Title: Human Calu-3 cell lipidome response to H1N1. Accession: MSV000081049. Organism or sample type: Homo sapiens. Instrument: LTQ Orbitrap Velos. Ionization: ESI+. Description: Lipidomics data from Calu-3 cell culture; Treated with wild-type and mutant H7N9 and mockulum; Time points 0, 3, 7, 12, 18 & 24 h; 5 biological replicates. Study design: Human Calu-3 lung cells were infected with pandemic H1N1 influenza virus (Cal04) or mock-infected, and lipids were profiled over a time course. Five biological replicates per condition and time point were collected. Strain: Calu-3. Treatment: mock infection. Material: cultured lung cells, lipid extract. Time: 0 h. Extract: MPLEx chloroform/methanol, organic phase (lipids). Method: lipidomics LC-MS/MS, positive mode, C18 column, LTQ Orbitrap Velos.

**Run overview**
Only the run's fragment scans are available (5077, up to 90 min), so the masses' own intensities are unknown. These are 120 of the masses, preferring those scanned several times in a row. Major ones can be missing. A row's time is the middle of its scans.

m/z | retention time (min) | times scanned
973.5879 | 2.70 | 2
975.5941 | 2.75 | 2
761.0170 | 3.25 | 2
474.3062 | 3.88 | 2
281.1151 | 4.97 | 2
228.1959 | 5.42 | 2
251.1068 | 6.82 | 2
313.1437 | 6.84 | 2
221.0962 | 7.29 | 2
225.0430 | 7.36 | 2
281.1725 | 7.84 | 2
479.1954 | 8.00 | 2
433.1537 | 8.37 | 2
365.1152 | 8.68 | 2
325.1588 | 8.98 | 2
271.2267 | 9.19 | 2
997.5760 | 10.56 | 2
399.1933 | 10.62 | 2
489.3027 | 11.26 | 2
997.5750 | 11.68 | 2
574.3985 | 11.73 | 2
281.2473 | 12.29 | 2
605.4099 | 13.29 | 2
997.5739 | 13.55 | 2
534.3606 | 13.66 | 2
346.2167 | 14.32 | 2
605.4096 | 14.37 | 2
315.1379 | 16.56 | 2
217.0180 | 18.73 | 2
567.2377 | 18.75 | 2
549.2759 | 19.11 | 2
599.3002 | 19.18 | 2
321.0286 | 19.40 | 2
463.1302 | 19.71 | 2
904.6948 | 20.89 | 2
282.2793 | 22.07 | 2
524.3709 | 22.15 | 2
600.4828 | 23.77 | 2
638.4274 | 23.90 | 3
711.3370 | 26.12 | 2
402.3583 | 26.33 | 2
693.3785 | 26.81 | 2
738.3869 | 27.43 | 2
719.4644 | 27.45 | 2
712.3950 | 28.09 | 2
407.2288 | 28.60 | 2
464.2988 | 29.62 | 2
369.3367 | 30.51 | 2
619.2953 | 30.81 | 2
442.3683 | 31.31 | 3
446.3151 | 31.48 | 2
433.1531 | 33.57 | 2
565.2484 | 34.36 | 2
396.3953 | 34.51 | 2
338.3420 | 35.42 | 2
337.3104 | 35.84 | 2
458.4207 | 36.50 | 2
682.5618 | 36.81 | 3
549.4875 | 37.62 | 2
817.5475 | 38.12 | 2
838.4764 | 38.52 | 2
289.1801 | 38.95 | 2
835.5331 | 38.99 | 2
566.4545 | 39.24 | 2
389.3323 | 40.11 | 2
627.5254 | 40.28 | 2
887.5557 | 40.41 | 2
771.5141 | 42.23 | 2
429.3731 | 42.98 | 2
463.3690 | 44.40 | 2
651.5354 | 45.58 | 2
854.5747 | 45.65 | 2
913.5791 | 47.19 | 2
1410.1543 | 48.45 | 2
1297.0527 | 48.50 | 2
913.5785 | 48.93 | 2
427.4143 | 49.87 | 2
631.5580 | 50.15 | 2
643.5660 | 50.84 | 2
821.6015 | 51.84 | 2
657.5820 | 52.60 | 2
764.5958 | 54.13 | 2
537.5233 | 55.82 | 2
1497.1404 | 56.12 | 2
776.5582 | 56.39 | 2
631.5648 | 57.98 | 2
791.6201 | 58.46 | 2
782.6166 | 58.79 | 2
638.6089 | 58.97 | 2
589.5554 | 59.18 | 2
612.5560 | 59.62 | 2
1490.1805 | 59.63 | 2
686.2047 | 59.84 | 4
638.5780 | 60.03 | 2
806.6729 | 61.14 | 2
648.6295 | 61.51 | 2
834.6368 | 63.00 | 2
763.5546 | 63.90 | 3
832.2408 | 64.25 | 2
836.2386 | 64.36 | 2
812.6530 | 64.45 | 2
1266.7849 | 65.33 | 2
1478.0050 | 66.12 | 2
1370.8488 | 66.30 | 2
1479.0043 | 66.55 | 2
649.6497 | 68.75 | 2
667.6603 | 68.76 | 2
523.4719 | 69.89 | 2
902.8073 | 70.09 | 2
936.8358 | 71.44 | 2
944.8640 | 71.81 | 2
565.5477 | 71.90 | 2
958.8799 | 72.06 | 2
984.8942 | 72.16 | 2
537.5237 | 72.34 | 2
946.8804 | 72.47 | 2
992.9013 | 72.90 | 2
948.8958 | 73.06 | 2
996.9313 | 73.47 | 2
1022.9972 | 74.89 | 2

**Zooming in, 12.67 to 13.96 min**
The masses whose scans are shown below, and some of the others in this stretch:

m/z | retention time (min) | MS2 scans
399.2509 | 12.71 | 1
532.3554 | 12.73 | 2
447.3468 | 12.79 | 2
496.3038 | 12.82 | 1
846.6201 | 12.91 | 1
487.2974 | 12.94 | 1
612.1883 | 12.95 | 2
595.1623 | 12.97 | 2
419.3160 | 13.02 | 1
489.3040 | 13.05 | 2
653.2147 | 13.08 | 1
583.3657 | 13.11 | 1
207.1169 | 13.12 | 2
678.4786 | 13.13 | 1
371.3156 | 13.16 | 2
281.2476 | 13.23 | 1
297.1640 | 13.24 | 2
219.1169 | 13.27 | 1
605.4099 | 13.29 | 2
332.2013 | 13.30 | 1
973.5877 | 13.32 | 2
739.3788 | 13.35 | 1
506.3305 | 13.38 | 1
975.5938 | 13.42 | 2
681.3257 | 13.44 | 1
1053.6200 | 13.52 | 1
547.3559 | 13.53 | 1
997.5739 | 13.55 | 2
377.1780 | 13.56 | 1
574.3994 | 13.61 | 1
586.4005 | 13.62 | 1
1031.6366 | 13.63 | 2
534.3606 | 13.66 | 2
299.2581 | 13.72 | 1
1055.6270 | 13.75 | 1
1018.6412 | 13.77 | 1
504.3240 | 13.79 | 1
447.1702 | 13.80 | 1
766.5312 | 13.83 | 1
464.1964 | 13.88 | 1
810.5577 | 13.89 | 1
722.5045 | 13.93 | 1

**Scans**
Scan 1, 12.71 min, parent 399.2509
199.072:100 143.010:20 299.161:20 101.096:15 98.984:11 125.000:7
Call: [M+H]+ of C18H39O7P. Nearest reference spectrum Tri(butoxyethyl)phosphate, O(CCCC)CCOP(=O)(OCCOCCCC)OCCOCCCC; the fit is partial, so an isomer is as likely.
Peaks:
  98.984 H4O4P+
  101.096 C6H13O+
  125.000 C2H6O4P+
  143.010 C2H8O5P+
  199.072 C6H16O5P+
  299.161 C12H28O6P+ (C6H12O lost)

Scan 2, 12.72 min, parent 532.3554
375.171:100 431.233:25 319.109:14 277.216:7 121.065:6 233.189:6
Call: Candidate ion formulas, none certain: C31H51NO4P+ 0.78. Top candidate: [M+H]+ of C31H50NO4P. Under C31H51NO4P+: assigned product ions: 431.233 C25H36O4P+, 375.171 C21H28O4P+, 319.109 C17H20O4P+, 233.189 C16H25O+, 121.065 C8H9O+. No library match.

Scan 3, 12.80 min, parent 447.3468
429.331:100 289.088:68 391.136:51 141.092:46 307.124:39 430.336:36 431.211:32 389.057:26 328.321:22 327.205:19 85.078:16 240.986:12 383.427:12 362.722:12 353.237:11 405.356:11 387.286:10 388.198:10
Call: Tentative composition C28H47O4+.

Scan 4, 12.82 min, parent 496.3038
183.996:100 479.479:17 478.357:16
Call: Tentative composition C23H47NO8P+. A better scan would help confirm this.

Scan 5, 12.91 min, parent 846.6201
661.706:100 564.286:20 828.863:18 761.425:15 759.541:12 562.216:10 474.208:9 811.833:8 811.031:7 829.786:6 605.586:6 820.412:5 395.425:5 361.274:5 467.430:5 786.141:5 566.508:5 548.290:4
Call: Tentative composition C46H89NO10P+. A better scan would help confirm this. Much of the strong signal is not assigned to this ion.

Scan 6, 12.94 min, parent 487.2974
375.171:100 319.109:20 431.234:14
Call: Likely formula C29H43O4P ([M+H]+, ion C29H44O4P+). Estimated probability 0.94.
Candidates for C29H43O4P [M+H]+, with the chance of each:
  CC(C)(C)c1cc2c(c(C(C)(C)C)c1)OP(=O)(O)Oc1c(cc(C(C)(C)C)cc1C(C)(C)C)C2 0.48
  CC(C)(C)c1ccc2c(C(C)(C)C)c1Cc1c(C(C)(C)C)ccc(c1C(C)(C)C)OP(=O)(O)O2 0.04
  COP1(=O)Oc2c(cc(C(C)(C)C)cc2C(C)(C)C)-c2cc(C(C)(C)C)cc(C(C)(C)C)c2O1 0.04
  CC(C)(C)c1cc2c(c(C(C)(C)C)c1)Cc1c(cc(C(C)(C)C)cc1C(C)(C)C)OP(=O)(O)O2 0.04
  none of these 0.40
Peaks:
  319.109 C17H20O4P+ (C12H24 lost)
  375.171 C21H28O4P+ (C8H16 lost)
  431.234 C25H36O4P+ (C4H8 lost)

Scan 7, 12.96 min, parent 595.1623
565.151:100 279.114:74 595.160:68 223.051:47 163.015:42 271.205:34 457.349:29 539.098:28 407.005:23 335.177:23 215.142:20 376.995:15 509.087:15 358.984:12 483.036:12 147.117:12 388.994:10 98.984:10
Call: Losses from the precursor: CH2O to 565.151, C4H8 to 539.098. Low-mass fragments fit 147.117 C11H15+. No confident formula. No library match.

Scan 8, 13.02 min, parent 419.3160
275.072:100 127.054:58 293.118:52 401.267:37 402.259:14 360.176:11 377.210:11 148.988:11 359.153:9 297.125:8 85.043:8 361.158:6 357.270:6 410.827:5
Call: Tentative composition C26H43O4+. A better scan would help confirm this. Much of the strong signal is not assigned to this ion.

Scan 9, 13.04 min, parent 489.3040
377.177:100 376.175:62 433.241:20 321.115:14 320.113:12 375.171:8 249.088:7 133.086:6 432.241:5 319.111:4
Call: Tentative composition C29H44O4P+. The selected precursor is its M+2 isotope peak.

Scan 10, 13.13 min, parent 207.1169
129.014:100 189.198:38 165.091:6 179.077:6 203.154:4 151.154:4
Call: Composition C16H15+; not identified further. A better scan would help confirm this. Much of the strong signal is not assigned to this ion.

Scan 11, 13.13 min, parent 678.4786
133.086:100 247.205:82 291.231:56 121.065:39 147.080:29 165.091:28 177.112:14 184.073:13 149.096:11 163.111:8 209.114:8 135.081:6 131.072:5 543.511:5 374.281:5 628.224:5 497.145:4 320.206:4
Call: Tentatively CCCCCCCCCc1ccc(OCCOCCOCCOCCOCCOCCOCCOCCOCCOCCO)cc1 or a related isomer (C35H64O11, [M+NH4]+). Estimated probability 0.52.
Candidates for C35H64O11 [M+NH4]+, with the chance of each:
  CCCCCCCCCc1ccc(OCCOCCOCCOCCOCCOCCOCCOCCOCCOCCO)cc1 0.17
  CC(C)CC(C)CC(C)c1ccc(OCCOCCOCCOCCOCCOCCOCCOCCOCCOCCO)cc1 0.06
  CCC(C)CCC(CC)c1ccc(OCCOCCOCCOCCOCCOCCOCCOCCOCCOCCO)cc1 0.06
  CCCCCCC(C)(C)c1ccc(OCCOCCOCCOCCOCCOCCOCCOCCOCCOCCO)cc1 0.04
  CC(C)CCCCCCc1ccc(OCCOCCOCCOCCOCCOCCOCCOCCOCCOCCO)cc1 0.03
  none of these 0.64
Peaks:
  121.065 C8H9O+
  133.086 C6H13O3+
  135.081 C9H11O+
  147.080 C10H11O+
  149.096 C10H13O+
  163.111 C11H15O+
  165.091 C10H13O2+
  177.112 C8H17O4+
  247.205 C17H27O+
  291.231 C19H31O2+
  320.206 C15H30NO6+

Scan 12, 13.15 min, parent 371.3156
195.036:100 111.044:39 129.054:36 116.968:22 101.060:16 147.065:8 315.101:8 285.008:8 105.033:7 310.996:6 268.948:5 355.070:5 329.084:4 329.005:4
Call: Composition C22H43O4+; not identified further. Much of the strong signal is not assigned to this ion.

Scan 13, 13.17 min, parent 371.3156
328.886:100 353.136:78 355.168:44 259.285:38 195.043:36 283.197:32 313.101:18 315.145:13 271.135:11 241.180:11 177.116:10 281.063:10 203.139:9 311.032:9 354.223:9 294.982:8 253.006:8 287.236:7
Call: Tentative composition C22H43O4+.

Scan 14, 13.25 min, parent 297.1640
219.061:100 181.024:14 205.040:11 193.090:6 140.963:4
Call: Composition C23H21+; not identified further. A better scan would help confirm this. Much of the strong signal is not assigned to this ion.

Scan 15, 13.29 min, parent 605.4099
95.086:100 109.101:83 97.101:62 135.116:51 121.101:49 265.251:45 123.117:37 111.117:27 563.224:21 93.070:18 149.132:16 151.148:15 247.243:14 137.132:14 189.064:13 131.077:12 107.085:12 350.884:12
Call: Low-mass fragments fit 151.148 C11H19+, 149.132 C11H17+, 137.132 C10H17+, 135.116 C10H15+, 123.117 C9H15+, 121.101 C9H13+, 111.117 C8H15+, 109.101 C8H13+, 107.085 C8H11+, 97.101 C7H13+, 95.086 C7H11+, 93.070 C7H9+. No confident formula. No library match.

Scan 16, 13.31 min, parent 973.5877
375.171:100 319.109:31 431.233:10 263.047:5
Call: Tentative composition C58H87O8P2+. Estimated probability 0.83.
Peaks:
  263.047 C13H12O4P+
  319.109 C17H20O4P+
  375.171 C21H28O4P+

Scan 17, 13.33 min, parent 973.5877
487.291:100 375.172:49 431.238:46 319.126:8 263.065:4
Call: Tentative composition C58H87O8P2+. A better scan would help confirm this. Estimated probability 0.82.
Peaks:
  375.172 C21H28O4P+
  431.238 C32H31O+

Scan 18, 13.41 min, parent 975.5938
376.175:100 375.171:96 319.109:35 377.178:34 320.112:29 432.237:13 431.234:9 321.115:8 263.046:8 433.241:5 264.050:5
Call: Tentative composition C58H87O8P2+. The selected precursor is its M+2 isotope peak.

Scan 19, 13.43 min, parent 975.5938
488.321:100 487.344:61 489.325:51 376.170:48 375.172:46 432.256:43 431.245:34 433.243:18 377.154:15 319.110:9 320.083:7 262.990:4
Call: Tentative composition C58H87O8P2+. The selected precursor is its M+2 isotope peak. Estimated probability 0.67.

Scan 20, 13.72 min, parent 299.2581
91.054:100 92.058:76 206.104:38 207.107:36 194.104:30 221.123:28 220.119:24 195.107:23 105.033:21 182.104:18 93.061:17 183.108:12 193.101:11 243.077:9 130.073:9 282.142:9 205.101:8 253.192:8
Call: Tentative composition C18H35O3+. This ion alone may not settle the call. Much of the strong signal is not assigned to this ion.

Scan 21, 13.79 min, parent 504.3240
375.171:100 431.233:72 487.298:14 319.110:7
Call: Tentative composition C29H47NO4P+. Estimated probability 0.59.
Candidates for C29H43O4P [M+NH4]+, with the chance of each:
  CC(C)(C)c1cc2c(c(C(C)(C)C)c1)OP(=O)(O)Oc1c(cc(C(C)(C)C)cc1C(C)(C)C)C2 0.38
  none of these 0.62
Peaks:
  319.110 C17H20O4P+ (C12H27N lost)
  375.171 C21H28O4P+ (C8H19N lost)
  431.233 C25H36O4P+ (C4H11N lost)
  487.298 C29H44O4P+ (NH3 lost)

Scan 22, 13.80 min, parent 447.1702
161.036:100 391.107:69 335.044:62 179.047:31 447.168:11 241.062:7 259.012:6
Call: Losses from the precursor: C4H8 to 391.107. Candidate ion formulas, none certain: C20H33O7P2+ 0.30. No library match.

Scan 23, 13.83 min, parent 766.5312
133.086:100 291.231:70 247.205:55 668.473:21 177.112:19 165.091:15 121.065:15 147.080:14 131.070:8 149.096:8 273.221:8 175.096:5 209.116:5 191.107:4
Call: Composition C39H76NO13+; not identified further. Estimated probability 0.97.
Peaks:
  121.065 C8H9O+
  131.070 C6H11O3+
  133.086 C6H13O3+
  147.080 C10H11O+
  149.096 C10H13O+
  165.091 C10H13O2+
  175.096 C8H15O4+
  177.112 C8H17O4+
  191.107 C12H15O2+
  209.116 C12H17O3+
  247.205 C17H27O+
  273.221 C19H29O+
  291.231 C19H31O2+
  668.473 C37H66NO9+

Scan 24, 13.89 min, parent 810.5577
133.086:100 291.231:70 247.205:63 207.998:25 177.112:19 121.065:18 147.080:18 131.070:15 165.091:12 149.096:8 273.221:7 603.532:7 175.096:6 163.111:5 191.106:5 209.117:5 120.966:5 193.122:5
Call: Tentatively CCCCCCCCCc1ccc(OCCOCCOCCOCCOCCOCCOCCOCCOCCOCCOCCOCCOCCO)cc1 or a related isomer (C41H76O14, [M+NH4]+). Estimated probability 0.52. Likely class: Phenol ethers.
Candidates for C41H76O14 [M+NH4]+, with the chance of each:
  CCCCCCCCCc1ccc(OCCOCCOCCOCCOCCOCCOCCOCCOCCOCCOCCOCCOCCO)cc1 0.38
  CCC(C)CCC(CC)c1ccc(OCCOCCOCCOCCOCCOCCOCCOCCOCCOCCOCCOCCOCCO)cc1 0.06
  CCCCCCC(C)(C)c1ccc(OCCOCCOCCOCCOCCOCCOCCOCCOCCOCCOCCOCCOCCO)cc1 0.05
  CCCCCC(C)(CC)c1ccc(OCCOCCOCCOCCOCCOCCOCCOCCOCCOCCOCCOCCOCCO)cc1 0.04
  none of these 0.47
Peaks:
  121.065 C8H9O+
  131.070 C6H11O3+
  133.086 C6H13O3+
  147.080 C10H11O+
  149.096 C10H13O+
  163.111 C11H15O+
  165.091 C10H13O2+
  175.096 C8H15O4+
  177.112 C8H17O4+
  191.106 C12H15O2+
  193.122 C12H17O2+
  209.117 C12H17O3+
  247.205 C17H27O+
  273.221 C19H29O+
  291.231 C19H31O2+
  603.532 C39H71O4+

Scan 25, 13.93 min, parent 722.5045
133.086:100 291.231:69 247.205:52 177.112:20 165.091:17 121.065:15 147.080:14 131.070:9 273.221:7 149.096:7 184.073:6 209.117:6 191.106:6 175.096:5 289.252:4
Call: Tentatively CCCCCCCCCc1ccc(OCCOCCOCCOCCOCCOCCOCCOCCOCCOCCOCCO)cc1 or a related isomer (C37H68O12, [M+NH4]+). Estimated probability 0.53.
Candidates for C37H68O12 [M+NH4]+, with the chance of each:
  CCCCCCCCCc1ccc(OCCOCCOCCOCCOCCOCCOCCOCCOCCOCCOCCO)cc1 0.34
  CCCCCCC(C)(C)c1ccc(OCCOCCOCCOCCOCCOCCOCCOCCOCCOCCOCCO)cc1 0.05
  CCC(C)CCC(CC)c1ccc(OCCOCCOCCOCCOCCOCCOCCOCCOCCOCCOCCO)cc1 0.05
  CCCCCC(C)(CC)c1ccc(OCCOCCOCCOCCOCCOCCOCCOCCOCCOCCOCCO)cc1 0.04
  none of these 0.52
Peaks:
  121.065 C8H9O+
  131.070 C6H11O3+
  133.086 C6H13O3+
  147.080 C10H11O+
  149.096 C10H13O+
  165.091 C10H13O2+
  175.096 C8H15O4+
  177.112 C8H17O4+
  191.106 C12H15O2+
  209.117 C12H17O3+
  247.205 C17H27O+
  273.221 C19H29O+
  289.252 C20H33O+
  291.231 C19H31O2+

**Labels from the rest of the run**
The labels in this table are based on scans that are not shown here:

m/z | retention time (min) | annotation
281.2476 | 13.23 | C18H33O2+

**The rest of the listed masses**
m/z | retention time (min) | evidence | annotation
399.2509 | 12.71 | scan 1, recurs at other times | tentatively Tri(butoxyethyl)phosphate or an isomer, C18H39O7P [M+H]+, usually a lab contaminant (perhaps background, or a peak's tail)
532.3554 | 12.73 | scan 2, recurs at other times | unlabelled (perhaps background, or a peak's tail)
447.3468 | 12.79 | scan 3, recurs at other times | tentatively C28H47O4+ (perhaps background, or a peak's tail)
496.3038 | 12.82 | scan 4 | tentatively C23H47NO8P+
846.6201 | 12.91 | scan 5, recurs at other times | tentatively C46H89NO10P+ (the spectrum may be mixed) (perhaps background, or a peak's tail)
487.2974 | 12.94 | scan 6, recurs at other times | probably C29H43O4P [M+H]+ (perhaps background, or a peak's tail)
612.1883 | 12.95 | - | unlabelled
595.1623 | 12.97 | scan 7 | unlabelled
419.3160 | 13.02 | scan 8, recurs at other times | tentatively C26H43O4+ (the spectrum may be mixed) (perhaps background, or a peak's tail)
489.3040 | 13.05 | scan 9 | perhaps an isotope peak of C29H44O4P+
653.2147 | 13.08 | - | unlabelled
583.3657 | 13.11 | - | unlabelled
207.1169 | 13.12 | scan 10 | probably C16H15+ (the spectrum may be mixed)
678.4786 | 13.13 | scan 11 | tentatively CCCCCCCCCc1ccc(OCCOCCOCCOCCOCCOCCOCCOCCOCCOCCO)cc1 or an isomer, C35H64O11 [M+NH4]+, usually a lab contaminant
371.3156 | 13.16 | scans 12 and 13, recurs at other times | probably C22H43O4+ (the spectrum may be mixed) (perhaps background, or a peak's tail)
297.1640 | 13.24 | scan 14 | probably C23H21+ (the spectrum may be mixed)
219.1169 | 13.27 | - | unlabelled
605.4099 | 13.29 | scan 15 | unlabelled
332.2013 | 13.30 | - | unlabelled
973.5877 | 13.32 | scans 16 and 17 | tentatively C58H87O8P2+
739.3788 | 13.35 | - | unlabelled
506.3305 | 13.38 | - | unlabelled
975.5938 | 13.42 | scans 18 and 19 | perhaps an isotope peak of C58H87O8P2+
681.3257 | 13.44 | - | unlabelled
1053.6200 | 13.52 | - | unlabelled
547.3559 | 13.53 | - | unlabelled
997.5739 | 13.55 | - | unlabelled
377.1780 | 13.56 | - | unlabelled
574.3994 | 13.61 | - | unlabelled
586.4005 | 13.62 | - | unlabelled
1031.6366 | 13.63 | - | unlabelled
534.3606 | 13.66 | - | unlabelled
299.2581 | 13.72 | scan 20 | tentatively C18H35O3+ (the spectrum may be mixed)
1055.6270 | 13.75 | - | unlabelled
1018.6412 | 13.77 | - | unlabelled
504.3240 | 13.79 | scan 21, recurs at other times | tentatively C29H47NO4P+ (perhaps background, or a peak's tail)
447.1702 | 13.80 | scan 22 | unlabelled
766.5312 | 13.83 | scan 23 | C39H76NO13+
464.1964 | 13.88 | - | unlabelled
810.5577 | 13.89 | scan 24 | tentatively CCCCCCCCCc1ccc(OCCOCCOCCOCCOCCOCCOCCOCCOCCOCCOCCOCCOCCO)cc1 or an isomer, C41H76O14 [M+NH4]+, usually a lab contaminant
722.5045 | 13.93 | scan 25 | tentatively CCCCCCCCCc1ccc(OCCOCCOCCOCCOCCOCCOCCOCCOCCOCCOCCO)cc1 or an isomer, C37H68O12 [M+NH4]+, usually a lab contaminant